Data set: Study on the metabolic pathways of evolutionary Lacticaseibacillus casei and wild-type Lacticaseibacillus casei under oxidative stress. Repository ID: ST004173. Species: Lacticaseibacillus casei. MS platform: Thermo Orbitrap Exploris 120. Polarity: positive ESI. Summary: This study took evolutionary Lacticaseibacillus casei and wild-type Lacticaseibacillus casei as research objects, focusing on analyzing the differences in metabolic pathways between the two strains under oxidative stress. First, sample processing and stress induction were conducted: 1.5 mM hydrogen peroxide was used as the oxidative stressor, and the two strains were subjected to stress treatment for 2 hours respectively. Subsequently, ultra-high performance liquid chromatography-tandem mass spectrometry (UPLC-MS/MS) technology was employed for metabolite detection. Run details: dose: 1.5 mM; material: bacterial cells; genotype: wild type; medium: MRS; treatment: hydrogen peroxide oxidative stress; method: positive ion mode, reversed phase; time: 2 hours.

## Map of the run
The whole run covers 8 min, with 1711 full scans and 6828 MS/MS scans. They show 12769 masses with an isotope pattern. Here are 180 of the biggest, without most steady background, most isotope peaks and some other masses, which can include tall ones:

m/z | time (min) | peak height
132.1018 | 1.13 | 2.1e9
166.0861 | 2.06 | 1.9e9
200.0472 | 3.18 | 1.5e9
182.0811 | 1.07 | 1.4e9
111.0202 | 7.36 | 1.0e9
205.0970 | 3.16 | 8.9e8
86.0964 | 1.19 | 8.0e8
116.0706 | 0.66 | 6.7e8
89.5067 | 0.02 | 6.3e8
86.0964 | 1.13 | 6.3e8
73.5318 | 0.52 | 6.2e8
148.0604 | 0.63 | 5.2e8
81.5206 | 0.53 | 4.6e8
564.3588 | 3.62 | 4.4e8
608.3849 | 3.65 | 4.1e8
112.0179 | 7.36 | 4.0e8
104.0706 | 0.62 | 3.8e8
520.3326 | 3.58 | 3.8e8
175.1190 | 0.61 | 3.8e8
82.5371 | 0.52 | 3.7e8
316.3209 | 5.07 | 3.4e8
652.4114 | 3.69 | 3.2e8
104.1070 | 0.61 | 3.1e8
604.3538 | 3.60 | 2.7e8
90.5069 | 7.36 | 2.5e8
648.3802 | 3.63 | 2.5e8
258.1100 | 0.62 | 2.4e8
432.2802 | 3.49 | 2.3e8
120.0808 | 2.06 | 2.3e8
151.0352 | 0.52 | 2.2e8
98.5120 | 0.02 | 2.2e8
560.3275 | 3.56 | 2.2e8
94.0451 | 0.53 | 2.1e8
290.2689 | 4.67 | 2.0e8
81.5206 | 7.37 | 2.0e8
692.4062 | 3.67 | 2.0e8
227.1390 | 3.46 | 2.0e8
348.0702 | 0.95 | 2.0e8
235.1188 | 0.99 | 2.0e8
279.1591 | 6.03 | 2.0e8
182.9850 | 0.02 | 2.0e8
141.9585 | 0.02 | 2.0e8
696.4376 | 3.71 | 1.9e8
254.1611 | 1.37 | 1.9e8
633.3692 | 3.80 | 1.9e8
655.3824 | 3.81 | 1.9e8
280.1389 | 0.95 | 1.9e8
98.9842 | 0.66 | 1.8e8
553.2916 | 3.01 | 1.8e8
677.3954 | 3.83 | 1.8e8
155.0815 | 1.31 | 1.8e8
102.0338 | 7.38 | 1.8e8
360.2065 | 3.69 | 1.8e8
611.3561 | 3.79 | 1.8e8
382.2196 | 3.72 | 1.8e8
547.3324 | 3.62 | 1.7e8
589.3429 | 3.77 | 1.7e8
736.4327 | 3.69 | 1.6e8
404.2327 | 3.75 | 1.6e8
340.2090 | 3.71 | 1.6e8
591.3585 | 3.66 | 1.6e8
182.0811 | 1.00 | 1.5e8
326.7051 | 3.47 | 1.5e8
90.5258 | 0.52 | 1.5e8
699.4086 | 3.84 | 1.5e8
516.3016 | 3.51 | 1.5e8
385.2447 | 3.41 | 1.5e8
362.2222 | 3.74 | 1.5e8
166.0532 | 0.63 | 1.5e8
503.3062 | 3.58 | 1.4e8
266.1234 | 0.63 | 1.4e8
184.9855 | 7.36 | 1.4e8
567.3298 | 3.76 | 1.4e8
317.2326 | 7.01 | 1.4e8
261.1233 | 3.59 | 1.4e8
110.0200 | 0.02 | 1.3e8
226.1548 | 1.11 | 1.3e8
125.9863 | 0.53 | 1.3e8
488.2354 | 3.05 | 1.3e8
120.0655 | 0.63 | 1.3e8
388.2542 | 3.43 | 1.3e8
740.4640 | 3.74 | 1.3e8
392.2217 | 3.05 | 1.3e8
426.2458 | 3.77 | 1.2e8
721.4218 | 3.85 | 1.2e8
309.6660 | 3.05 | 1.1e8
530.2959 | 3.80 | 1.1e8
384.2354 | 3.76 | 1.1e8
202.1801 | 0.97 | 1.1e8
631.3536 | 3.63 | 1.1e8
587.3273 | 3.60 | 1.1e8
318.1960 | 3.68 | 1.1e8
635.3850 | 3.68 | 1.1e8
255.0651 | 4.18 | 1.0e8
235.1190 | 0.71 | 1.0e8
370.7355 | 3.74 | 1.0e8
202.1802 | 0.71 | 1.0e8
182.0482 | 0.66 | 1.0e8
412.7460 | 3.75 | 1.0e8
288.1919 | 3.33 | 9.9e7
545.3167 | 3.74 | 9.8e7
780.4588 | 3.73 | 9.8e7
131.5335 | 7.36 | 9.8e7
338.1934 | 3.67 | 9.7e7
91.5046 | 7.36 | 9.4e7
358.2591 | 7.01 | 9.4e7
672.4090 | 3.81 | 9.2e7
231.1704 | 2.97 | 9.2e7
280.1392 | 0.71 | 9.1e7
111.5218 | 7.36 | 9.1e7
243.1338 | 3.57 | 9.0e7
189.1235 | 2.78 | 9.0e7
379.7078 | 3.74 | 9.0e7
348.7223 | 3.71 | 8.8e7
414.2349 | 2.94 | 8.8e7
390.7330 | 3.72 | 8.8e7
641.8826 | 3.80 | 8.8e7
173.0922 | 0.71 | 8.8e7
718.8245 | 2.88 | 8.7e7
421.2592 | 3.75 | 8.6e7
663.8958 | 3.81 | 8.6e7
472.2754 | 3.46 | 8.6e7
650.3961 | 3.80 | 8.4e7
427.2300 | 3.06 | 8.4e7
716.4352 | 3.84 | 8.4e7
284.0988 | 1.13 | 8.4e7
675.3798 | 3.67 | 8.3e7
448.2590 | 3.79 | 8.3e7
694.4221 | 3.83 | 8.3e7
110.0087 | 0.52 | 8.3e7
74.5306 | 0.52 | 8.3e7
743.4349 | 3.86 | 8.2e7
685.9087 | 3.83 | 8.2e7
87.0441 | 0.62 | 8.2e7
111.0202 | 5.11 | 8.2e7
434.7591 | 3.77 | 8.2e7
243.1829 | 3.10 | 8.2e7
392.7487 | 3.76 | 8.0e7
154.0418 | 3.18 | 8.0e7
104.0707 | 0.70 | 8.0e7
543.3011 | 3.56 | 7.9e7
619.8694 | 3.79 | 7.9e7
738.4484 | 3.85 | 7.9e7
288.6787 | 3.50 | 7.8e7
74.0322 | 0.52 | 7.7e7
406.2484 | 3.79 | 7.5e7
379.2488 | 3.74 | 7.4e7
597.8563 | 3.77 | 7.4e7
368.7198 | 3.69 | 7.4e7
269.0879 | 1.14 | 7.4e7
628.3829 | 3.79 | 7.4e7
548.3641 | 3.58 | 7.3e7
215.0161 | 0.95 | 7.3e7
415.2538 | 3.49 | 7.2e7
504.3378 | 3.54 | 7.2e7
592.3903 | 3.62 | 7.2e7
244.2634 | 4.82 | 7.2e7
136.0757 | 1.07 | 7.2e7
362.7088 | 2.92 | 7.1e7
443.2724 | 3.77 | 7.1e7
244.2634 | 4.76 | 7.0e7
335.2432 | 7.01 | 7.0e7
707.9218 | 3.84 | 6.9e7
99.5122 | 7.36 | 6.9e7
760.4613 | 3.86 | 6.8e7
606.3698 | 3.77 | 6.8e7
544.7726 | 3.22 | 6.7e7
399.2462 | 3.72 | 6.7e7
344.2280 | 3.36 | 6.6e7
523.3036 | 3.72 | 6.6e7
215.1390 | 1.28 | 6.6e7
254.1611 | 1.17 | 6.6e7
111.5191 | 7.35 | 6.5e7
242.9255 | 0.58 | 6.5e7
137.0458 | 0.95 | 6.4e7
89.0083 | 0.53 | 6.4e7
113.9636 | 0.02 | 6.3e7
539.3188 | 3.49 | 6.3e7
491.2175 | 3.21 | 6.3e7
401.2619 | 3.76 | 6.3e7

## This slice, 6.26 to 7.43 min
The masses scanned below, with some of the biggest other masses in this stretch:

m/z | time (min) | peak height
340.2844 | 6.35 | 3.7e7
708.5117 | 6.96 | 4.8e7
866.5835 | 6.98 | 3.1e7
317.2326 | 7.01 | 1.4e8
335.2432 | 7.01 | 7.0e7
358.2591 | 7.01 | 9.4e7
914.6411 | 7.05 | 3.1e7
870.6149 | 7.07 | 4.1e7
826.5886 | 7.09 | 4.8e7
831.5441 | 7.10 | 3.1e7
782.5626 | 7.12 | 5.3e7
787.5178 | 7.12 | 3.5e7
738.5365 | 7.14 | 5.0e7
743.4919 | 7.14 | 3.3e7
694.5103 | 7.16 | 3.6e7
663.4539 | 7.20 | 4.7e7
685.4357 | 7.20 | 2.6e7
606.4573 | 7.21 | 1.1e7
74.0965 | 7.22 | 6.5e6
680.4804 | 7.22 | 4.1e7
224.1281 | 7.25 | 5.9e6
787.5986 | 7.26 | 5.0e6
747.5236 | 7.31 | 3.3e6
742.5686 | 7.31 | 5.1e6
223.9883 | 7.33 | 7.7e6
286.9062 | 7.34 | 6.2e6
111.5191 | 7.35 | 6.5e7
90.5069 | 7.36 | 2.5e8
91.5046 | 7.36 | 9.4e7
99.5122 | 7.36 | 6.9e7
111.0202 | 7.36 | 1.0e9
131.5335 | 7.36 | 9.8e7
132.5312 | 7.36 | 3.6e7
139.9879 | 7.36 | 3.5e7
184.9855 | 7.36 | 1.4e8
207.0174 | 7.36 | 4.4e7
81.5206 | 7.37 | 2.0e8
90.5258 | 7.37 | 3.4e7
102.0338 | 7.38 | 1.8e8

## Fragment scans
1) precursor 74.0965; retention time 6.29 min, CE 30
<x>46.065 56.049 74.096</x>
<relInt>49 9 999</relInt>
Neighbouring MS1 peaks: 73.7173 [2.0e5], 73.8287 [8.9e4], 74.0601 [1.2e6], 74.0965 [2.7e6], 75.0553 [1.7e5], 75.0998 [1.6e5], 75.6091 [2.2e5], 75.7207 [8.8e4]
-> Ion formula C4H12N+; adduct and structure open. (p = 1.00). Class: Organonitrogen compounds.
Peaks: 46.065 = C2H8N+; 74.096 = precursor

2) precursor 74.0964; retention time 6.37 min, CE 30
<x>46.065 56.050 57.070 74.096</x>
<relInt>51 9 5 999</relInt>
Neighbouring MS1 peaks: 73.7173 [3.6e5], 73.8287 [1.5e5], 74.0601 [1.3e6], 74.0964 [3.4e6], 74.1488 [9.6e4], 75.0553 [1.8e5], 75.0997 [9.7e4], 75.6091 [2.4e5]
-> Ion formula C4H12N+; adduct and structure open. (p = 1.00). Class: Organonitrogen compounds.
Peaks: 46.065 = C2H8N+; 57.070 = C4H9+; 74.096 = precursor

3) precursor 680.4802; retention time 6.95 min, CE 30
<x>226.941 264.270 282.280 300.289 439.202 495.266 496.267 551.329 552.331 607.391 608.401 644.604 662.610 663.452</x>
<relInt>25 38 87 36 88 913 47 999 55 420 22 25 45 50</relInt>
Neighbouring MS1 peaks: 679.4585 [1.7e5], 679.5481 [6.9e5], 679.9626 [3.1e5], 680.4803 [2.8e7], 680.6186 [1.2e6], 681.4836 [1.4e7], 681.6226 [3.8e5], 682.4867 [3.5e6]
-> Tentatively Tris(2,4-di-tert-butylphenyl)phosphate, CC(C)(C)c1ccc(OP(=O)(Oc2ccc(C(C)(C)C)cc2C(C)(C)C)Oc2ccc(C(C)(C)C)cc2C(C)(C)C)c(C(C)(C)C)c1 (C42H63O4P, [M+NH4]+). (p = 0.62).
Peaks: 282.280 = C18H36NO+; 439.202 = C26H32O4P+; 495.266 = C30H40O4P+; 551.329 = C34H48O4P+; 607.391 = C38H56O4P+; 663.452 = C42H64O4P+
Possible structures for C42H63O4P [M+NH4]+ (probability): Tris(2,4-di-tert-butylphenyl)phosphate, CC(C)(C)c1ccc(OP(=O)(Oc2ccc(C(C)(C)C)cc2C(C)(C)C)Oc2ccc(C(C)(C)C)cc2C(C)(C)C)c(C(C)(C)C)c1, p=0.62; other, p=0.38

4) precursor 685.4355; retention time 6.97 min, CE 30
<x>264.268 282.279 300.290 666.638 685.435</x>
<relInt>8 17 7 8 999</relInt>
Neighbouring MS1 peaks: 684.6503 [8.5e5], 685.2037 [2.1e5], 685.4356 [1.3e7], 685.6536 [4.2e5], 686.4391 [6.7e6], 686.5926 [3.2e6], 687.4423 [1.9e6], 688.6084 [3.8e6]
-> Elutes with scan 3, and together they fit one molecule, C42H63O4P, as [M+NH4]+ there and [M+Na]+ here. So this ion is probably C42H63NaO4P+.

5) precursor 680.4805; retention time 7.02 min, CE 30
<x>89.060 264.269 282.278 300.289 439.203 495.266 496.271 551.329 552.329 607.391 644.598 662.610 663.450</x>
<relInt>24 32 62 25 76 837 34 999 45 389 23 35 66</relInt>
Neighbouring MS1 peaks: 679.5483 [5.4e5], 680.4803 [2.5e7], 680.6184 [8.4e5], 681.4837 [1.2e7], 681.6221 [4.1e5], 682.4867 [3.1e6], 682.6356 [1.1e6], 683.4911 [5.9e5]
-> Tentatively Tris(2,4-di-tert-butylphenyl)phosphate, CC(C)(C)c1ccc(OP(=O)(Oc2ccc(C(C)(C)C)cc2C(C)(C)C)Oc2ccc(C(C)(C)C)cc2C(C)(C)C)c(C(C)(C)C)c1 (C42H63O4P, [M+NH4]+). (p = 0.62). Class: Organic phosphoric acids and derivatives.
Peaks: 282.278 = C18H36NO+; 439.203 = C26H32O4P+; 495.266 = C30H40O4P+; 551.329 = C34H48O4P+; 607.391 = C38H56O4P+
Possible structures for C42H63O4P [M+NH4]+ (probability): Tris(2,4-di-tert-butylphenyl)phosphate, CC(C)(C)c1ccc(OP(=O)(Oc2ccc(C(C)(C)C)cc2C(C)(C)C)Oc2ccc(C(C)(C)C)cc2C(C)(C)C)c(C(C)(C)C)c1, p=0.62; other, p=0.38

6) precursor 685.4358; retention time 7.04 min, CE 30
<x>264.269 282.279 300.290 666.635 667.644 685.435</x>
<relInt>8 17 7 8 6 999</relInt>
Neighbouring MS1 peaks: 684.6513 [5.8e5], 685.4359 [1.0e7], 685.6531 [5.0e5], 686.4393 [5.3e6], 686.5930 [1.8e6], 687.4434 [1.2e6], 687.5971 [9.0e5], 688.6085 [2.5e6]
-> Elutes with scan 3, and the two masses fit one molecule, C42H63O4P, as [M+NH4]+ there and [M+Na]+ here. So this ion is probably C42H63NaO4P+.

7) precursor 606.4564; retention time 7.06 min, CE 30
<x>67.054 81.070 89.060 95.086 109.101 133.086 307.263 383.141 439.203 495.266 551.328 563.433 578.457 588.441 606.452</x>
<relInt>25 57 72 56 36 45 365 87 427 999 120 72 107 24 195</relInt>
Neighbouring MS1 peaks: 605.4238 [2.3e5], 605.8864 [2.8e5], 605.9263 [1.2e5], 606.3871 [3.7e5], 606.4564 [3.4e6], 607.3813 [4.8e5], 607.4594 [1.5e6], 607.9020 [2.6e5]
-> Ion formula C32H64NO9+; adduct and structure open. This scan alone may not settle the call. Some main peaks are unassigned, so the spectrum may be mixed.

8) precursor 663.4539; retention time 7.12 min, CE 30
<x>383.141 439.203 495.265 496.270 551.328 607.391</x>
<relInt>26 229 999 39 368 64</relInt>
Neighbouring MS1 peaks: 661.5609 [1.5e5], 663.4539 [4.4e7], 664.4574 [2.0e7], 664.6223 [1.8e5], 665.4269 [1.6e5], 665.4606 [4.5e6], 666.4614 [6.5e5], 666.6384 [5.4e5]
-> Elutes with scan 3, and together they fit one molecule, C42H63O4P, as [M+NH4]+ there and [M+H]+ here. Neutral formula C42H63O4P ([M+H]+); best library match Tris(2,4-di-tert-butylphenyl)phosphate, SMILES CC(C)(C)c1ccc(OP(=O)(Oc2ccc(C(C)(C)C)cc2C(C)(C)C)Oc2ccc(C(C)(C)C)cc2C(C)(C)C)c(C(C)(C)C)c1.
Peaks: 383.141 = C22H24O4P+; 439.203 = C26H32O4P+; 495.265 = C30H40O4P+; 551.328 = C34H48O4P+; 607.391 = C38H56O4P+

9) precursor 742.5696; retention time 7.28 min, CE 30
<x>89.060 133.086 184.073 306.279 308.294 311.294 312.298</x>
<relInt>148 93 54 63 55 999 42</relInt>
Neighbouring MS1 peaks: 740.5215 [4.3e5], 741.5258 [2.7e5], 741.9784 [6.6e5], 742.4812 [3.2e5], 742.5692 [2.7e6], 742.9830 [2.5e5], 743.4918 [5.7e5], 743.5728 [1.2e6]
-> [M+NH4]+ of C38H76O12; a weak lead is CCCCCCCCCCCCCCCCCC(=O)OCCOCCOCCOCCOCCOCCOCCOCCOCCOCCO or something close to it. (p = 0.68). Class: Fatty Acyls.
Peaks: 89.060 = C4H9O2+; 133.086 = C6H13O3+; 306.279 = C20H36NO+; 308.294 = C20H38NO+; 311.294 = C20H39O2+

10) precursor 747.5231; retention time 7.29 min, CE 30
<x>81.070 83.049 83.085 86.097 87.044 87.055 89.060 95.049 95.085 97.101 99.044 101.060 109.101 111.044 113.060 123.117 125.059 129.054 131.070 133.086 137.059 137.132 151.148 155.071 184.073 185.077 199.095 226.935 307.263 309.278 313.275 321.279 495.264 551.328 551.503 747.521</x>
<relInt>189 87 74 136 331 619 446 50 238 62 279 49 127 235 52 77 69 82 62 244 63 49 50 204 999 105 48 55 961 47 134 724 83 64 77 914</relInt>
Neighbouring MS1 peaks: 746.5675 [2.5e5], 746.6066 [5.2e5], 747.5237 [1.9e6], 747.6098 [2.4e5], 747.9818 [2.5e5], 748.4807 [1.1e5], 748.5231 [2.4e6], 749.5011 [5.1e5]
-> Comes out with scan 9, and together they fit one molecule, C38H76O12, as [M+NH4]+ there and [M+Na]+ here. Without that clue: Fragments with one fitting formula: 155.071 C8H11O3+, 151.148 C11H19+, 133.086 C6H13O3+, 131.070 C6H11O3+, 129.054 C6H9O3+, 125.059 C7H9O2+, 123.117 C9H15+, 113.060 C6H9O2+, 111.044 C6H7O2+, 109.101 C8H13+, 99.044 C5H7O2+, 97.101 C7H13+, 95.085 C7H11+, 89.060 C4H9O2+, 87.055 C3H7N2O+, 87.044 C4H7O2+, 86.097 C5H12N+, 83.085 C6H11+, 83.049 C5H7O+, 81.070 C6H9+. Possible markers: 133.086 (polyethylene glycol unit), 89.060 (polyethylene glycol unit).

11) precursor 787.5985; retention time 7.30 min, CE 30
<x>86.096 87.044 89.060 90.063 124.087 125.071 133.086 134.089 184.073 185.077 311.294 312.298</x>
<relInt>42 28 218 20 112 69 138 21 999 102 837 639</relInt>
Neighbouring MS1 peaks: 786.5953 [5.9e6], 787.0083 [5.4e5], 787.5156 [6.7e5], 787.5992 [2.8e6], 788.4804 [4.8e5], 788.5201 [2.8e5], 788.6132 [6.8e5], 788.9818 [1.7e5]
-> Fragments with one fitting formula: 133.086 C6H13O3+, 125.071 C6H9N2O+, 124.087 C6H10N3+, 89.060 C4H9O2+. Possible markers: 89.060 (polyethylene glycol unit).

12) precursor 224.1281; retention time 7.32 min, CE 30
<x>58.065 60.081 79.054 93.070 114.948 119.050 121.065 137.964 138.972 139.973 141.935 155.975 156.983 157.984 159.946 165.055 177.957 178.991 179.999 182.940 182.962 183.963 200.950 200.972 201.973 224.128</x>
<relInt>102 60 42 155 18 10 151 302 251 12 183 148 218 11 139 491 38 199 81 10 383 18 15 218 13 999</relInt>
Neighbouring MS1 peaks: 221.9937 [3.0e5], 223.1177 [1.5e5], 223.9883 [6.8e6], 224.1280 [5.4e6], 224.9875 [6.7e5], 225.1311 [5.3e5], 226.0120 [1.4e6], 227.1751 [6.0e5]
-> Best ion formula, uncertain: C12H18NO3+. Some main peaks are unassigned, so the spectrum may be mixed. The spectrum may be mixed.

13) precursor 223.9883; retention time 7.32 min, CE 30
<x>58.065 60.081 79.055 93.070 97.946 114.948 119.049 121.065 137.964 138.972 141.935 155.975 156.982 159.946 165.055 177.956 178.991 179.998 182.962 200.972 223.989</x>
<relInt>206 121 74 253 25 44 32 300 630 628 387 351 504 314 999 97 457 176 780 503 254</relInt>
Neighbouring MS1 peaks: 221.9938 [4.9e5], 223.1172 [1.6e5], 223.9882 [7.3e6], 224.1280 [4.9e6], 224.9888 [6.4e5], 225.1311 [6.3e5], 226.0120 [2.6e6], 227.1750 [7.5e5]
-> Likely iron adduct ion: FeC7H8N2O3+. (p = 0.87)

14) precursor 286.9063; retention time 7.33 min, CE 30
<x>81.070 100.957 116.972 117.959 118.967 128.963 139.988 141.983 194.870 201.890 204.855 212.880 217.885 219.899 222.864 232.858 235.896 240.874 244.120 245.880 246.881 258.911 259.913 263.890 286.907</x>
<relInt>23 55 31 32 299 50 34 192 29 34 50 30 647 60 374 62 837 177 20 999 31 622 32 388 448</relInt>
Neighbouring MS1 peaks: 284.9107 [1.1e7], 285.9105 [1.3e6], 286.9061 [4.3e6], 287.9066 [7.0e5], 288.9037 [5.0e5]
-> Likely inorganic or metal-containing ion. (p = 0.80)

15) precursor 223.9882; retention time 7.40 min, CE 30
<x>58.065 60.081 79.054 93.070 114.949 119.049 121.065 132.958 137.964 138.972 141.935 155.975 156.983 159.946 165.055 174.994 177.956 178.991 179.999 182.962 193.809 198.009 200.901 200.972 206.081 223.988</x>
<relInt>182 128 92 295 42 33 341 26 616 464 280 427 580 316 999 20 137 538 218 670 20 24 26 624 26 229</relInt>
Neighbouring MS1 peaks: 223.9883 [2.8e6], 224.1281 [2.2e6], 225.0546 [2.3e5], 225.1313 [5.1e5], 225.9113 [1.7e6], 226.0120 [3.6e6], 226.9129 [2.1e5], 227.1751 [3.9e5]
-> Likely iron adduct ion: FeC7H8N2O3+. (p = 0.87)

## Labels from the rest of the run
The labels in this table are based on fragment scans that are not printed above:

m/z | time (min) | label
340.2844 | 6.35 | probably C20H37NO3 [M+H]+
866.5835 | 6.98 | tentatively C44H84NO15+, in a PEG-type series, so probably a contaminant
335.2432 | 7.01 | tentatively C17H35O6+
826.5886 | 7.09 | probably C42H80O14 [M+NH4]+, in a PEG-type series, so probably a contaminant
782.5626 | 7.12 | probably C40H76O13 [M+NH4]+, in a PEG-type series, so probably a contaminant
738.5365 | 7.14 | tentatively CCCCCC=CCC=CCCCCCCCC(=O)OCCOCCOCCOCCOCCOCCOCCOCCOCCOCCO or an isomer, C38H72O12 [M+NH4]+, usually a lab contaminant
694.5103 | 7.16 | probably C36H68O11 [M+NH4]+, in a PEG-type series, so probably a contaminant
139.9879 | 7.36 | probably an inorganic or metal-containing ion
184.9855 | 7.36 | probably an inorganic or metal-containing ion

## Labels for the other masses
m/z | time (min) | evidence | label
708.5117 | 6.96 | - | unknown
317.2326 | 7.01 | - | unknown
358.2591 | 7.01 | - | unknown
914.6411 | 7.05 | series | probably an ethoxylated polymer, in a series with steps of C2H4O
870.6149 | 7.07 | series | probably an ethoxylated polymer, in a series with steps of C2H4O
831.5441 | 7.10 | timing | probably [M+Na]+ of the molecule that gives 826.5886 (C42H80O14), in a PEG-type series, so probably a contaminant
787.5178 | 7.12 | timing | probably [M+Na]+ of the molecule that gives 782.5626 (C40H76O13), in a PEG-type series, so probably a contaminant
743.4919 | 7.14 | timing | probably [M+Na]+ of the molecule that gives 738.5365 (C38H72O12), usually a lab contaminant
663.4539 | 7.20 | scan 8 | putatively Tris(2,4-di-tert-butylphenyl)phosphate, C42H63O4P [M+H]+, usually a lab contaminant
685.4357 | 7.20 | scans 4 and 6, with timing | probably [M+Na]+ of the molecule that gives 663.4539 (putatively Tris(2,4-di-tert-butylphenyl)phosphate), usually a lab contaminant
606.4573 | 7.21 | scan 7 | probably C32H64NO9+ (the spectrum may be mixed), in a PEG-type series, so probably a contaminant
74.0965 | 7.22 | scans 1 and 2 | C4H12N+
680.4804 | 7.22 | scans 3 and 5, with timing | probably [M+NH4]+ of the molecule that gives 663.4539 (putatively Tris(2,4-di-tert-butylphenyl)phosphate), usually a lab contaminant
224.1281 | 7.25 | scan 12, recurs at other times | tentatively C12H18NO3+ (the spectrum may be mixed) (perhaps background, or a peak's tail)
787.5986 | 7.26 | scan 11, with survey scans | probably an isotope peak of 786.5950
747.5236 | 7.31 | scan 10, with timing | probably [M+Na]+ of the molecule that gives 742.5686 (C38H76O12), usually a lab contaminant
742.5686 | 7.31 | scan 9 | tentatively CCCCCCCCCCCCCCCCCC(=O)OCCOCCOCCOCCOCCOCCOCCOCCOCCOCCO or an isomer, C38H76O12 [M+NH4]+, usually a lab contaminant
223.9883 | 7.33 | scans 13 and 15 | probably an iron adduct ion
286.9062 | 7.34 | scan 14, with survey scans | probably an isotope peak of 284.9108
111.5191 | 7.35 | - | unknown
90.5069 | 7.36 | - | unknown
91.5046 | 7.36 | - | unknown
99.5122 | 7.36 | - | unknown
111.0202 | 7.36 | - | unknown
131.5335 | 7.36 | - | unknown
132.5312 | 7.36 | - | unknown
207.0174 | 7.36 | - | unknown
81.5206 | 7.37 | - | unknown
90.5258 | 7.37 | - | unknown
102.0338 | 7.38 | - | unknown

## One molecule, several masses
- At 7.09 min, 2 masses probably come from one molecule, C42H80O14, in a PEG-type series, so probably a contaminant: 826.5886 [M+NH4]+ and 831.5441 [M+Na]+.
- At 7.12 min, 2 masses probably come from one molecule, C40H76O13, in a PEG-type series, so probably a contaminant: 782.5626 [M+NH4]+ and 787.5178 [M+Na]+.
- At 7.14 min, 2 masses probably come from one molecule, tentatively CCCCCC=CCC=CCCCCCCCC(=O)OCCOCCOCCOCCOCCOCCOCCOCCOCCOCCO or an isomer (C38H72O12), usually a lab contaminant: 738.5365 [M+NH4]+ and 743.4919 [M+Na]+.
- At 7.20 min, 3 masses probably come from one molecule, putatively Tris(2,4-di-tert-butylphenyl)phosphate (C42H63O4P), usually a lab contaminant: 663.4539 [M+H]+, 685.4357 [M+Na]+ and 680.4804 [M+NH4]+.
- At 7.31 min, 2 masses probably come from one molecule, tentatively CCCCCCCCCCCCCCCCCC(=O)OCCOCCOCCOCCOCCOCCOCCOCCOCCOCCO or an isomer (C38H76O12), usually a lab contaminant: 742.5686 [M+NH4]+ and 747.5236 [M+Na]+.